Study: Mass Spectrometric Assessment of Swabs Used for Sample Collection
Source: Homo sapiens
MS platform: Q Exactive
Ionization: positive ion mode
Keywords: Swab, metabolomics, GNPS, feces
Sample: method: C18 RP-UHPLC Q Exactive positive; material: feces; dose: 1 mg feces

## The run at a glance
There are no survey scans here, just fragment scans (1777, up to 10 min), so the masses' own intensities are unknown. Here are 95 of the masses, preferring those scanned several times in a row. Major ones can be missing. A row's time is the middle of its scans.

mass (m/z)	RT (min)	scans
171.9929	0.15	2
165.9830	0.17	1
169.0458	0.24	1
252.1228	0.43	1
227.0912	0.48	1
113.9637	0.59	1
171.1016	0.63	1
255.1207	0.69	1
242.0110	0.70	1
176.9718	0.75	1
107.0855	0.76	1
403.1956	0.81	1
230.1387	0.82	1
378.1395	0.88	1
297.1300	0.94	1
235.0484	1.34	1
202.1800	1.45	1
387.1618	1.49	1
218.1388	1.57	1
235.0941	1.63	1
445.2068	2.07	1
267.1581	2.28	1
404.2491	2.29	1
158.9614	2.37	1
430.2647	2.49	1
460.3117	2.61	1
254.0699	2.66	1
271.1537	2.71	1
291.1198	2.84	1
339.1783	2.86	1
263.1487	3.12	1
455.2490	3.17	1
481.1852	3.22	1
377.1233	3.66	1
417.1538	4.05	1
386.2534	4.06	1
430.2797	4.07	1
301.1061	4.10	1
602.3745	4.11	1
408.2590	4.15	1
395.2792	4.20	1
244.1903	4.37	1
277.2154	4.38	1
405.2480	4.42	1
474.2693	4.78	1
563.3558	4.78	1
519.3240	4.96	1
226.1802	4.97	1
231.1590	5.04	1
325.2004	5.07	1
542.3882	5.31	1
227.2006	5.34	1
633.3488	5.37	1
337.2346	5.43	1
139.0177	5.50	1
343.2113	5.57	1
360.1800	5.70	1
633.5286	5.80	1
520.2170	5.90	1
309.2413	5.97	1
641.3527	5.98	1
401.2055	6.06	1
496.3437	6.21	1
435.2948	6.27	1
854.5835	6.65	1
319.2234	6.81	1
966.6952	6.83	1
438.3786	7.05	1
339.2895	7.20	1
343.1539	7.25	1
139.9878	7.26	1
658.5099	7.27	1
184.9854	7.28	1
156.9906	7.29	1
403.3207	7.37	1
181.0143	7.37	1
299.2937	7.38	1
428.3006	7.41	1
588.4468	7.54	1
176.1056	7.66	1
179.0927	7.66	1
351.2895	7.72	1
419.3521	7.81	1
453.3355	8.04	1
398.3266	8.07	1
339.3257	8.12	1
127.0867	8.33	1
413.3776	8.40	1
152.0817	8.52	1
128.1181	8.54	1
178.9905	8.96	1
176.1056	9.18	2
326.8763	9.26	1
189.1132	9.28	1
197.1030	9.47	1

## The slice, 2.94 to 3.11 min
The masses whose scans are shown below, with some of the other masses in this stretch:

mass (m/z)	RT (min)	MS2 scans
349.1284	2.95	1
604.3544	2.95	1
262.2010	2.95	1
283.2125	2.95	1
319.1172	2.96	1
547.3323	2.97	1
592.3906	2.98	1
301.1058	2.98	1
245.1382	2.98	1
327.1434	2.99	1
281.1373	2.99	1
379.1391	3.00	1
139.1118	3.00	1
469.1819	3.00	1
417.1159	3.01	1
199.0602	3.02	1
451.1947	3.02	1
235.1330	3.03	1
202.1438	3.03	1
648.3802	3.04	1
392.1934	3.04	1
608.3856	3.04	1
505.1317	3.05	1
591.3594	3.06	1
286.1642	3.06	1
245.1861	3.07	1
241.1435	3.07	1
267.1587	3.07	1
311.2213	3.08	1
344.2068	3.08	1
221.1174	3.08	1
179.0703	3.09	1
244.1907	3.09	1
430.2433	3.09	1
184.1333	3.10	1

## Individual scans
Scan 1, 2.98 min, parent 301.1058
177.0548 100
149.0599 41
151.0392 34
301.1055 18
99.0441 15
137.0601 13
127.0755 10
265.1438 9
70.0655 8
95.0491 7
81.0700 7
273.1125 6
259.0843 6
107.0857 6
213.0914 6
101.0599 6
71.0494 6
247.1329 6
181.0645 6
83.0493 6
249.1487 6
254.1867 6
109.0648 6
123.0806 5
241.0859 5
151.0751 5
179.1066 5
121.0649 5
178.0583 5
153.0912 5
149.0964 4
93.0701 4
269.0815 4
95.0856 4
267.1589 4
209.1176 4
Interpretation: Ion formula C17H17O5+; adduct and structure open.
Peak assignments: 71.0494 = C4H7O+ | 81.0700 = C6H9+ | 83.0493 = C5H7O+ | 93.0701 = C7H9+ | 95.0491 = C6H7O+ | 95.0856 = C7H11+ | 99.0441 = C5H7O2+ | 101.0599 = C5H9O2+ | 107.0857 = C8H11+ | 109.0648 = C7H9O+ | 121.0649 = C8H9O+ | 123.0806 = C8H11O+ | 127.0755 = C7H11O2+ | 137.0601 = C8H9O2+ | 149.0599 = C9H9O2+ | 149.0964 = C10H13O+ | 151.0392 = C8H7O3+ | 151.0751 = C9H11O2+ | 153.0912 = C9H13O2+ | 177.0548 = C10H9O3+ | 181.0645 = C13H9O+ | 213.0914 = C14H13O2+ | 241.0859 = C15H13O3+ | 269.0815 = C16H13O4+ | 273.1125 = C16H17O4+ | 301.1055 = C17H17O5+ (precursor)

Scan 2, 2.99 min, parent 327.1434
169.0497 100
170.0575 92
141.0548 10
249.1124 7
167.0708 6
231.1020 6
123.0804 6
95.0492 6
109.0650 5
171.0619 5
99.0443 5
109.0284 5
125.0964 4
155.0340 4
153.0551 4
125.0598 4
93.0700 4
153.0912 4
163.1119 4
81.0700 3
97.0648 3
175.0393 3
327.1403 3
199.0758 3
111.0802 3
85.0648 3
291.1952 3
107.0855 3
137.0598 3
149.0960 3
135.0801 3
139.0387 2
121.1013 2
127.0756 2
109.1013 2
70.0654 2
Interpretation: Ion C16H23O7+, likely [M+H]+ of C16H22O7; structure open.
Peak assignments: 95.0492 = C6H7O+ | 99.0443 = C5H7O2+ | 109.0284 = C6H5O2+ | 109.0650 = C7H9O+ | 123.0804 = C8H11O+ | 125.0964 = C8H13O+ | 141.0548 = C7H9O3+ | 153.0551 = C8H9O3+ | 155.0340 = C7H7O4+ | 167.0708 = C9H11O3+ | 169.0497 = C8H9O4+ | 170.0575 = C8H10O4+• | 231.1020 = C14H15O3+ | 249.1124 = C14H17O4+ | 327.1403 = C16H23O7+ (precursor)

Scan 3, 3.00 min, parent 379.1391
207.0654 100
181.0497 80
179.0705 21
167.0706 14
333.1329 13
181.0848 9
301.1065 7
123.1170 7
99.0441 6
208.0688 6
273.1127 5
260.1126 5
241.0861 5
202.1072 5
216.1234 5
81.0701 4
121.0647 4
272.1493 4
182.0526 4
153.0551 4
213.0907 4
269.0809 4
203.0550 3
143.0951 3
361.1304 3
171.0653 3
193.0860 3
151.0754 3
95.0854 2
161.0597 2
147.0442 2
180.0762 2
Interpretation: Ion C19H23O8+, likely [M+H]+ of C19H22O8; structure open.
Peak assignments: 81.0701 = C6H9+ | 99.0441 = C5H7O2+ | 121.0647 = C8H9O+ | 123.1170 = C9H15+ | 167.0706 = C9H11O3+ | 179.0705 = C10H11O3+ | 181.0497 = C9H9O4+ | 207.0654 = C11H11O4+ | 241.0861 = C15H13O3+ | 273.1127 = C16H17O4+ | 301.1065 = C17H17O5+ | 333.1329 = C18H21O6+
Ranked candidates for C19H22O8 [M+H]+: COc1cc(C(=O)C(CO)c2cc(OC)c(O)c(OC)c2)cc(OC)c1O: 0.15 | COc1cc(C(=O)C(CO)Oc2c(OC)cccc2OC)cc(OC)c1O: 0.07 | none of these: 0.78

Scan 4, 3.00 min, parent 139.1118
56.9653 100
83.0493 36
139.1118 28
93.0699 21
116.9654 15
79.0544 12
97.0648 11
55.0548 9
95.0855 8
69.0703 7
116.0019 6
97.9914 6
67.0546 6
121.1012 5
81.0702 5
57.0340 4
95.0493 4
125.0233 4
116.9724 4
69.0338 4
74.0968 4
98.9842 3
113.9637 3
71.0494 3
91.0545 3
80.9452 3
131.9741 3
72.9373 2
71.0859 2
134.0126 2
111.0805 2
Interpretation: Ion formula C9H15O+; adduct and structure open. Much of the strong signal is not assigned to this ion.

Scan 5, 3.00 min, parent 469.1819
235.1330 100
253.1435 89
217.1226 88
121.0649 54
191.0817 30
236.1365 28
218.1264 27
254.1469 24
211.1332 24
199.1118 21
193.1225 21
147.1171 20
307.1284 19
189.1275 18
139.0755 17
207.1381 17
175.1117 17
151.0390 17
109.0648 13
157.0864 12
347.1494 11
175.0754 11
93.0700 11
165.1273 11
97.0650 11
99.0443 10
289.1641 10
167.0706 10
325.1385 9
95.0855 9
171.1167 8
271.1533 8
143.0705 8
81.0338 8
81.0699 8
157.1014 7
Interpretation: Ion formula probably C21H29N2O10+. This scan alone may not settle the call.
Peak assignments: 81.0338 = C5H5O+ | 81.0699 = C6H9+ | 93.0700 = C7H9+ | 95.0855 = C7H11+ | 97.0650 = C6H9O+ | 99.0443 = C5H7O2+ | 109.0648 = C7H9O+ | 121.0649 = C8H9O+ | 139.0755 = C8H11O2+ | 143.0705 = C7H11O3+ | 147.1171 = C11H15+ | 151.0390 = C8H7O3+ | 157.0864 = C8H13O3+ | 157.1014 = C12H13+ | 165.1273 = C11H17O+ | 167.0706 = C9H11O3+ | 171.1167 = C13H15+ | 175.0754 = C11H11O2+ | 175.1117 = C12H15O+ | 189.1275 = C13H17O+ | 191.0817 = C10H11N2O2+ | 193.1225 = C12H17O2+ | 199.1118 = C14H15O+ | 207.1381 = C13H19O2+ | 211.1332 = C12H19O3+ | 217.1226 = C14H17O2+ | 235.1330 = C14H19O3+ | 253.1435 = C14H21O4+ | 271.1533 = C14H23O5+ | 289.1641 = C14H25O6+ | 307.1284 = C15H19N2O5+ | 325.1385 = C15H21N2O6+ | 347.1494 = C19H23O6+

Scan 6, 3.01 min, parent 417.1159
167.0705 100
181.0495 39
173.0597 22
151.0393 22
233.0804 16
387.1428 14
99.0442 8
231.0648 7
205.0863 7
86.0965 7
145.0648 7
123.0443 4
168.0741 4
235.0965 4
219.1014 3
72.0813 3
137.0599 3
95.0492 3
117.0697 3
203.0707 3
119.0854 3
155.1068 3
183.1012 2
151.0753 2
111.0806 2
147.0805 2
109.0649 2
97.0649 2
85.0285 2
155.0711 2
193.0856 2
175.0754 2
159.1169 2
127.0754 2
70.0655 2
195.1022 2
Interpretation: Ion C19H22NaO9+, likely [M+Na]+ of C19H22O9; structure open.
Peak assignments: 99.0442 = C5H7O2+ | 123.0443 = C7H7O2+ | 145.0648 = C10H9O+ | 151.0393 = C8H7O3+ | 167.0705 = C9H11O3+ | 173.0597 = C11H9O2+ | 181.0495 = C9H9O4+ | 205.0863 = C12H13O3+ | 231.0648 = C13H11O4+ | 233.0804 = C13H13O4+
Ranked candidates for C19H22O9 [M+Na]+: COc1cc(C(O)C(CO)Oc2c(OC)cc(C(=O)O)cc2OC)ccc1O: 0.34 | none of these: 0.66

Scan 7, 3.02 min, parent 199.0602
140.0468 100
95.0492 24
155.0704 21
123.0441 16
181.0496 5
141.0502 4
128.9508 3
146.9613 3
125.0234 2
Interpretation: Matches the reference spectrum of Syringic acid. Formula C9H10O5, ion [M+H]+, structure COc1cc(C(=O)O)cc(OC)c1O.
Peak assignments: 95.0492 = C6H7O+ | 123.0441 = C7H7O2+ | 125.0234 = C6H5O3+ | 140.0468 = C7H8O3+• | 155.0704 = C8H11O3+ | 181.0496 = C9H9O4+

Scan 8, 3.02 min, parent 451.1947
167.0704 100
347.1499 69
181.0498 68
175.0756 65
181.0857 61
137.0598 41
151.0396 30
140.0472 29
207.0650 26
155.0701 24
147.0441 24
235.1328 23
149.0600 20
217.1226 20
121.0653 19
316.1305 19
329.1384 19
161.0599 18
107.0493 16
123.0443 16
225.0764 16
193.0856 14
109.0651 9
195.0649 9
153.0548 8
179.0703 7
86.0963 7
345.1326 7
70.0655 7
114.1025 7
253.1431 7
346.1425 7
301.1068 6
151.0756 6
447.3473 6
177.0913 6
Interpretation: Ion C23H31O9+, likely [M+H]+ of C23H30O9; structure open.
Peak assignments: 107.0493 = C7H7O+ | 109.0651 = C7H9O+ | 121.0653 = C8H9O+ | 123.0443 = C7H7O2+ | 137.0598 = C8H9O2+ | 140.0472 = C7H8O3+• | 147.0441 = C9H7O2+ | 149.0600 = C9H9O2+ | 151.0396 = C8H7O3+ | 151.0756 = C9H11O2+ | 153.0548 = C8H9O3+ | 155.0701 = C8H11O3+ | 161.0599 = C10H9O2+ | 167.0704 = C9H11O3+ | 175.0756 = C11H11O2+ | 177.0913 = C11H13O2+ | 179.0703 = C10H11O3+ | 181.0498 = C9H9O4+ | 181.0857 = C10H13O3+ | 193.0856 = C11H13O3+ | 195.0649 = C10H11O4+ | 207.0650 = C11H11O4+ | 217.1226 = C14H17O2+ | 225.0764 = C11H13O5+ | 235.1328 = C14H19O3+ | 253.1431 = C14H21O4+ | 301.1068 = C17H17O5+ | 316.1305 = C18H20O5+• | 329.1384 = C19H21O5+ | 345.1326 = C19H21O6+ | 347.1499 = C19H23O6+

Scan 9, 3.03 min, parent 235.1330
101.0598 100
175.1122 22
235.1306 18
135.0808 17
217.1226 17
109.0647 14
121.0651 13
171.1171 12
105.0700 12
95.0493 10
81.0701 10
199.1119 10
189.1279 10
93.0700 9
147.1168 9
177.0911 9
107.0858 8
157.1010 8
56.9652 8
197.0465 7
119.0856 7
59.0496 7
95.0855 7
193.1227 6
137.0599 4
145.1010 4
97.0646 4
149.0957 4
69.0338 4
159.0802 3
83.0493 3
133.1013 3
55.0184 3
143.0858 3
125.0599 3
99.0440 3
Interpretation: Ion formula C14H19O3+; adduct and structure open.
Peak assignments: 59.0496 = C3H7O+ | 81.0701 = C6H9+ | 93.0700 = C7H9+ | 95.0493 = C6H7O+ | 95.0855 = C7H11+ | 101.0598 = C5H9O2+ | 105.0700 = C8H9+ | 107.0858 = C8H11+ | 109.0647 = C7H9O+ | 119.0856 = C9H11+ | 121.0651 = C8H9O+ | 135.0808 = C9H11O+ | 147.1168 = C11H15+ | 157.1010 = C12H13+ | 171.1171 = C13H15+ | 175.1122 = C12H15O+ | 177.0911 = C11H13O2+ | 189.1279 = C13H17O+ | 193.1227 = C12H17O2+ | 199.1119 = C14H15O+ | 217.1226 = C14H17O2+ | 235.1306 = C14H19O3+ (precursor)

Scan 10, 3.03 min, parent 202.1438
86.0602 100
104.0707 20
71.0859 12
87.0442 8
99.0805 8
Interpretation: [M+H]+, C10H19NO3, CCCCCC(=O)NCCCC(=O)O, GABA-C6:0 [level 2].
Peak assignments: 86.0602 = C4H8NO+ | 87.0442 = C4H7O2+ (piece *CCCC(=O)O) | 99.0805 = C6H11O+ (piece *C(=O)CCCCC) | 104.0707 = C4H10NO2+ (piece *NCCCC(=O)O)

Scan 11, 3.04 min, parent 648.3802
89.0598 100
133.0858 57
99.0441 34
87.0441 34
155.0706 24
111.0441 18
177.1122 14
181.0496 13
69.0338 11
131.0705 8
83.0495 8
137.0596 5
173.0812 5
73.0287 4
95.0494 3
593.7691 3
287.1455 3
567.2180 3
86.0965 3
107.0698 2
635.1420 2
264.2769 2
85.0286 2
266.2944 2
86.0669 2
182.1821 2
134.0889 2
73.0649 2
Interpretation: Ion C28H58NO15+, likely [M+NH4]+ of C28H54O15; structure open.
Peak assignments: 69.0338 = C4H5O+ | 83.0495 = C5H7O+ | 87.0441 = C4H7O2+ | 89.0598 = C4H9O2+ | 99.0441 = C5H7O2+ | 111.0441 = C6H7O2+ | 131.0705 = C6H11O3+ | 133.0858 = C6H13O3+ | 137.0596 = C8H9O2+ | 155.0706 = C8H11O3+ | 173.0812 = C8H13O4+ | 177.1122 = C8H17O4+ | 181.0496 = C9H9O4+
Ranked candidates for C28H54O15 [M+NH4]+: OCCOCCOCCOCCOCCOCCOC1COC2C(OCCOCCOCCOCCOCCO)COC12 (in silico): 0.14 | none of these: 0.86

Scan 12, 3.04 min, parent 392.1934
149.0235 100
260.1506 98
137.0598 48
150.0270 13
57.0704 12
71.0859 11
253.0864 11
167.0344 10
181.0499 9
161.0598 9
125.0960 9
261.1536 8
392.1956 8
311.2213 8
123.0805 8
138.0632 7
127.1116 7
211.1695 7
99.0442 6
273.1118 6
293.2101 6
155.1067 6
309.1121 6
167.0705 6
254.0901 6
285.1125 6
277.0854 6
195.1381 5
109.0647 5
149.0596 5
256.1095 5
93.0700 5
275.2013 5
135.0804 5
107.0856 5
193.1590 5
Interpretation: Ion C18H26N5O5+, likely [M+H]+ of C18H25N5O5; structure open. Likely class: Purine nucleosides. This scan alone may not settle the call.
Peak assignments: 57.0704 = C4H9+ | 71.0859 = C5H11+ | 93.0700 = C7H9+ | 99.0442 = C5H7O2+ | 107.0856 = C8H11+ | 109.0647 = C7H9O+ | 123.0805 = C8H11O+ | 125.0960 = C8H13O+ | 127.1116 = C8H15O+ | 135.0804 = C9H11O+ | 137.0598 = C8H9O2+ | 149.0235 = C8H5O3+ | 149.0596 = C9H9O2+ | 155.1067 = C9H15O2+ | 161.0598 = C10H9O2+ | 167.0705 = C9H11O3+ | 193.1590 = C13H21O+ | 195.1381 = C12H19O2+ | 211.1695 = C13H23O2+ | 260.1506 = C13H18N5O+ | 392.1956 = C18H26N5O5+ (precursor)
Ranked candidates for C18H25N5O5 [M+H]+: CCCCCC(O)c1cnc2c3ncn(C4OC(CO)C(O)C4O)c3ncn12 (in silico): 0.16 | CCCCCC(O)C#Cc1nc(N)c2ncn(C3OC(CO)C(O)C3O)c2n1: 0.09 | none of these: 0.75

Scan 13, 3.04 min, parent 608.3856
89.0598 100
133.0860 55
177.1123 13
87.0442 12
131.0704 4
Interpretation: Formula C26H54O14, ion [M+NH4]+. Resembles HO-PEG13-OH (OCCOCCOCCOCCOCCOCCOCCOCCOCCOCCOCCOCCOCCO) but not peak for peak; possibly an isomer.
Peak assignments: 87.0442 = C4H7O2+ | 89.0598 = C4H9O2+ | 133.0860 = C6H13O3+ | 177.1123 = C8H17O4+

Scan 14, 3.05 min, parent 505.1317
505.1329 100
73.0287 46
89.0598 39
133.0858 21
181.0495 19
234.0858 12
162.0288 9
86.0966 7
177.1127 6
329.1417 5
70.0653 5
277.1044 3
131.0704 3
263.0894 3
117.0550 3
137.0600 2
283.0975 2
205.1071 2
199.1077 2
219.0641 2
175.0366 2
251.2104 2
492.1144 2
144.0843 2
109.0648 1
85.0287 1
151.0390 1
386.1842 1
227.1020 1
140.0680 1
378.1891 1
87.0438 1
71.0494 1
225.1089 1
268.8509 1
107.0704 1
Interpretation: Small ions: 131.0704 C6H11O3+, 117.0550 C5H9O3+, 89.0598 C4H9O2+, 86.0966 C5H12N+, 73.0287 C3H5O2+, 70.0653 C4H8N+. Often a marker: 89.0598 (polyethylene glycol unit), 86.0966 (leucine or isoleucine immonium); isomers are possible.

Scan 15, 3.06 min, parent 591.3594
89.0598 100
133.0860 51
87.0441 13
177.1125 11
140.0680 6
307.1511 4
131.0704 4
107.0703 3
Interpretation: Elutes with scan 13, and together they fit one molecule, C26H54O14, as [M+NH4]+ there and [M+H]+ here. C26H54O14, [M+H]+: HO-PEG13-OH or an isomer (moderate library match). OCCOCCOCCOCCOCCOCCOCCOCCOCCOCCOCCOCCOCCO.
Peak assignments: 87.0441 = C4H7O2+ | 89.0598 = C4H9O2+ | 131.0704 = C6H11O3+ | 133.0860 = C6H13O3+ | 177.1125 = C8H17O4+

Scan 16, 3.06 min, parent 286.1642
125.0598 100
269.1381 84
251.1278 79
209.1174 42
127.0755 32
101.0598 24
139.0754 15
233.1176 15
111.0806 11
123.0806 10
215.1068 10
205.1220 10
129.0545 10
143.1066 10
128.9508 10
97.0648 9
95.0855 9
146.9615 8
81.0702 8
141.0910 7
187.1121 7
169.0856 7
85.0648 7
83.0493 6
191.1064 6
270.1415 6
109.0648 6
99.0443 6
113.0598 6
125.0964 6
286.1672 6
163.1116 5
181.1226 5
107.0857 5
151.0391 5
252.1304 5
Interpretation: Ion C14H24NO5+, likely [M+NH4]+ of C14H20O5; structure open.
Peak assignments: 81.0702 = C6H9+ | 83.0493 = C5H7O+ | 85.0648 = C5H9O+ | 95.0855 = C7H11+ | 97.0648 = C6H9O+ | 99.0443 = C5H7O2+ | 101.0598 = C5H9O2+ | 107.0857 = C8H11+ | 109.0648 = C7H9O+ | 111.0806 = C7H11O+ | 113.0598 = C6H9O2+ | 123.0806 = C8H11O+ | 125.0598 = C7H9O2+ | 125.0964 = C8H13O+ | 127.0755 = C7H11O2+ | 129.0545 = C6H9O3+ | 139.0754 = C8H11O2+ | 141.0910 = C8H13O2+ | 143.1066 = C8H15O2+ | 151.0391 = C8H7O3+ | 163.1116 = C11H15O+ | 169.0856 = C9H13O3+ | 181.1226 = C11H17O2+ | 187.1121 = C13H15O+ | 191.1064 = C12H15O2+ | 205.1220 = C13H17O2+ | 209.1174 = C12H17O3+ | 215.1068 = C14H15O2+ | 233.1176 = C14H17O3+ | 251.1278 = C14H19O4+ | 269.1381 = C14H21O5+ | 286.1672 = C14H24NO5+ (precursor)
Ranked candidates for C14H20O5 [M+NH4]+: CC1(C2CCC(C3(C)CCC(=O)O3)O2)CCC(=O)O1: 0.47 | none of these: 0.53

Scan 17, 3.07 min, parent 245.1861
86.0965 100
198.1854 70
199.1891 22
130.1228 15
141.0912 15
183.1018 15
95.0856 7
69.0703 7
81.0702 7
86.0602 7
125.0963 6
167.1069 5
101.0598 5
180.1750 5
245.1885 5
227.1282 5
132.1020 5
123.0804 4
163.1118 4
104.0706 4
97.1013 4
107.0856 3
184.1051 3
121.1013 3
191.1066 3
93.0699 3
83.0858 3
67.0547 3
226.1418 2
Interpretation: Ion C12H25N2O3+, likely [M+H]+ of C12H24N2O3; structure open. Likely class: Carboxylic acids and derivatives.
Peak assignments: 69.0703 = C5H9+ | 81.0702 = C6H9+ | 86.0602 = C4H8NO+ | 86.0965 = C5H12N+ | 95.0856 = C7H11+ | 101.0598 = C5H9O2+ | 123.0804 = C8H11O+ | 125.0963 = C8H13O+ | 130.1228 = C7H16NO+ | 132.1020 = C6H14NO2+ | 141.0912 = C8H13O2+ | 167.1069 = C10H15O2+ | 245.1885 = C12H25N2O3+ (precursor)
Ranked candidates for C12H24N2O3 [M+H]+: Leucylleucine, CC(C)CC(N)C(=O)NC(CC(C)C)C(=O)O: 0.16 | H-Leu-Ile-OH, CCC(C)C(NC(=O)C(N)CC(C)C)C(=O)O: 0.06 | Isoleucylisoleucine, CCC(C)C(N)C(=O)NC(C(=O)O)C(C)CC: 0.04 | H-Ile-Leu-OH, CCC(C)C(N)C(=O)NC(CC(C)C)C(=O)O: 0.04 | none of these: 0.70

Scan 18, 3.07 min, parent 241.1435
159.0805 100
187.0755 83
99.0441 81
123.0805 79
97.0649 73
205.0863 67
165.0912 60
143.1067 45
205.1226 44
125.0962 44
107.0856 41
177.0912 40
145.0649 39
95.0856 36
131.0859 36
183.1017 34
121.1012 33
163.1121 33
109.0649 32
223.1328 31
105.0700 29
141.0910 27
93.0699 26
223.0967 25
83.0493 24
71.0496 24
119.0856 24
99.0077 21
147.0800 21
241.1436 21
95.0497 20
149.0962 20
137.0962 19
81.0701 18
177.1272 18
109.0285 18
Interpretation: Ion formula C13H21O4+; adduct and structure open.
Peak assignments: 71.0496 = C4H7O+ | 81.0701 = C6H9+ | 83.0493 = C5H7O+ | 93.0699 = C7H9+ | 95.0497 = C6H7O+ | 95.0856 = C7H11+ | 97.0649 = C6H9O+ | 99.0077 = C4H3O3+ | 99.0441 = C5H7O2+ | 105.0700 = C8H9+ | 107.0856 = C8H11+ | 109.0285 = C6H5O2+ | 109.0649 = C7H9O+ | 119.0856 = C9H11+ | 121.1012 = C9H13+ | 123.0805 = C8H11O+ | 125.0962 = C8H13O+ | 131.0859 = C10H11+ | 137.0962 = C9H13O+ | 141.0910 = C8H13O2+ | 143.1067 = C8H15O2+ | 145.0649 = C10H9O+ | 147.0800 = C10H11O+ | 149.0962 = C10H13O+ | 159.0805 = C11H11O+ | 163.1121 = C11H15O+ | 165.0912 = C10H13O2+ | 177.0912 = C11H13O2+ | 177.1272 = C12H17O+ | 183.1017 = C10H15O3+ | 205.1226 = C13H17O2+ | 223.1328 = C13H19O3+ | 241.1436 = C13H21O4+ (precursor)

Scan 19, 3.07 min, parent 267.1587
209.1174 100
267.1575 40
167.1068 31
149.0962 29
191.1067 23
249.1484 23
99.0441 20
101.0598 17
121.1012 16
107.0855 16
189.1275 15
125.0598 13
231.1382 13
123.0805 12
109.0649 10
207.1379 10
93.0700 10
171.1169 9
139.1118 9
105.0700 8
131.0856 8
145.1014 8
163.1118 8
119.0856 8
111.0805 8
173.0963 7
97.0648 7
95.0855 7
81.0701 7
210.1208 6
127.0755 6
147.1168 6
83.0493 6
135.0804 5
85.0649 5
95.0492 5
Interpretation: Ion formula C15H23O4+; adduct and structure open.
Peak assignments: 81.0701 = C6H9+ | 83.0493 = C5H7O+ | 85.0649 = C5H9O+ | 93.0700 = C7H9+ | 95.0492 = C6H7O+ | 95.0855 = C7H11+ | 97.0648 = C6H9O+ | 99.0441 = C5H7O2+ | 101.0598 = C5H9O2+ | 105.0700 = C8H9+ | 107.0855 = C8H11+ | 109.0649 = C7H9O+ | 111.0805 = C7H11O+ | 119.0856 = C9H11+ | 121.1012 = C9H13+ | 123.0805 = C8H11O+ | 125.0598 = C7H9O2+ | 127.0755 = C7H11O2+ | 131.0856 = C10H11+ | 135.0804 = C9H11O+ | 139.1118 = C9H15O+ | 145.1014 = C11H13+ | 147.1168 = C11H15+ | 149.0962 = C10H13O+ | 163.1118 = C11H15O+ | 167.1068 = C10H15O2+ | 171.1169 = C13H15+ | 173.0963 = C12H13O+ | 189.1275 = C13H17O+ | 191.1067 = C12H15O2+ | 207.1379 = C13H19O2+ | 209.1174 = C12H17O3+ | 231.1382 = C15H19O2+ | 249.1484 = C15H21O3+ | 267.1575 = C15H23O4+ (precursor)

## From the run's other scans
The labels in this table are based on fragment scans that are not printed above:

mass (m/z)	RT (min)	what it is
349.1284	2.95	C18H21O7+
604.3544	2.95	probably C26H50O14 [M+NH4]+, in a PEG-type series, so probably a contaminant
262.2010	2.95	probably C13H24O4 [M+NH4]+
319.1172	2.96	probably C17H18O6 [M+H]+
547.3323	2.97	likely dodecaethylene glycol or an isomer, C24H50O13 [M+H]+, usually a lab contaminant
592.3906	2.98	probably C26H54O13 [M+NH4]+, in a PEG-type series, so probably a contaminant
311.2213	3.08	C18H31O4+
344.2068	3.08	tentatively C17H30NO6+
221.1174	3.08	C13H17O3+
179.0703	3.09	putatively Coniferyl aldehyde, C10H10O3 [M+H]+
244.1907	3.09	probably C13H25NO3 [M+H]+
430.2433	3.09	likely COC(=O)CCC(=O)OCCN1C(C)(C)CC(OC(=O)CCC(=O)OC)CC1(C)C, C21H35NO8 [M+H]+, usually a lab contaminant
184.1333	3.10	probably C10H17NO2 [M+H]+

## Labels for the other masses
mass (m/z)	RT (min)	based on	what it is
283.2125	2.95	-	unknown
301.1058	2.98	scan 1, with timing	probably [M+H-H2O]+ of the molecule that gives 319.1172 (C17H18O6)
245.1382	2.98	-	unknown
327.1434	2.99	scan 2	probably C16H22O7 [M+H]+
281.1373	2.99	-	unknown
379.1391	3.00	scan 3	probably C19H22O8 [M+H]+
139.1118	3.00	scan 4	probably C9H15O+ (the spectrum may be mixed)
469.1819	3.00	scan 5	tentatively C21H29N2O10+
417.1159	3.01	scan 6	probably C19H22O9 [M+Na]+
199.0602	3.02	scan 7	putatively Syringic acid, C9H10O5 [M+H]+
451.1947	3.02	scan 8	probably C23H30O9 [M+H]+
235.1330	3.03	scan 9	C14H19O3+
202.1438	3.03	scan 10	putatively GABA-C6:0, C10H19NO3 [M+H]+
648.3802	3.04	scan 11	probably C28H54O15 [M+NH4]+, in a PEG-type series, so probably a contaminant
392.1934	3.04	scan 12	probably C18H25N5O5 [M+H]+
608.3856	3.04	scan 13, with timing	probably [M+NH4]+ of the molecule that gives 591.3594 (tentatively HO-PEG13-OH or an isomer), usually a lab contaminant
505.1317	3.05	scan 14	unknown
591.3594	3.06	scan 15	tentatively HO-PEG13-OH or an isomer, C26H54O14 [M+H]+, usually a lab contaminant
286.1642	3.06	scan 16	probably C14H20O5 [M+NH4]+
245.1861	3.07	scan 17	probably C12H24N2O3 [M+H]+
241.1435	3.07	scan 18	C13H21O4+
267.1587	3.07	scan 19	C15H23O4+

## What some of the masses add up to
- At 2.96 min, 2 masses probably come from one molecule, C17H18O6: 319.1172 [M+H]+ and 301.1058 [M+H-H2O]+.
- At 3.06 min, 2 masses probably come from one molecule, tentatively HO-PEG13-OH or an isomer (C26H54O14), usually a lab contaminant: 591.3594 [M+H]+ and 608.3856 [M+NH4]+.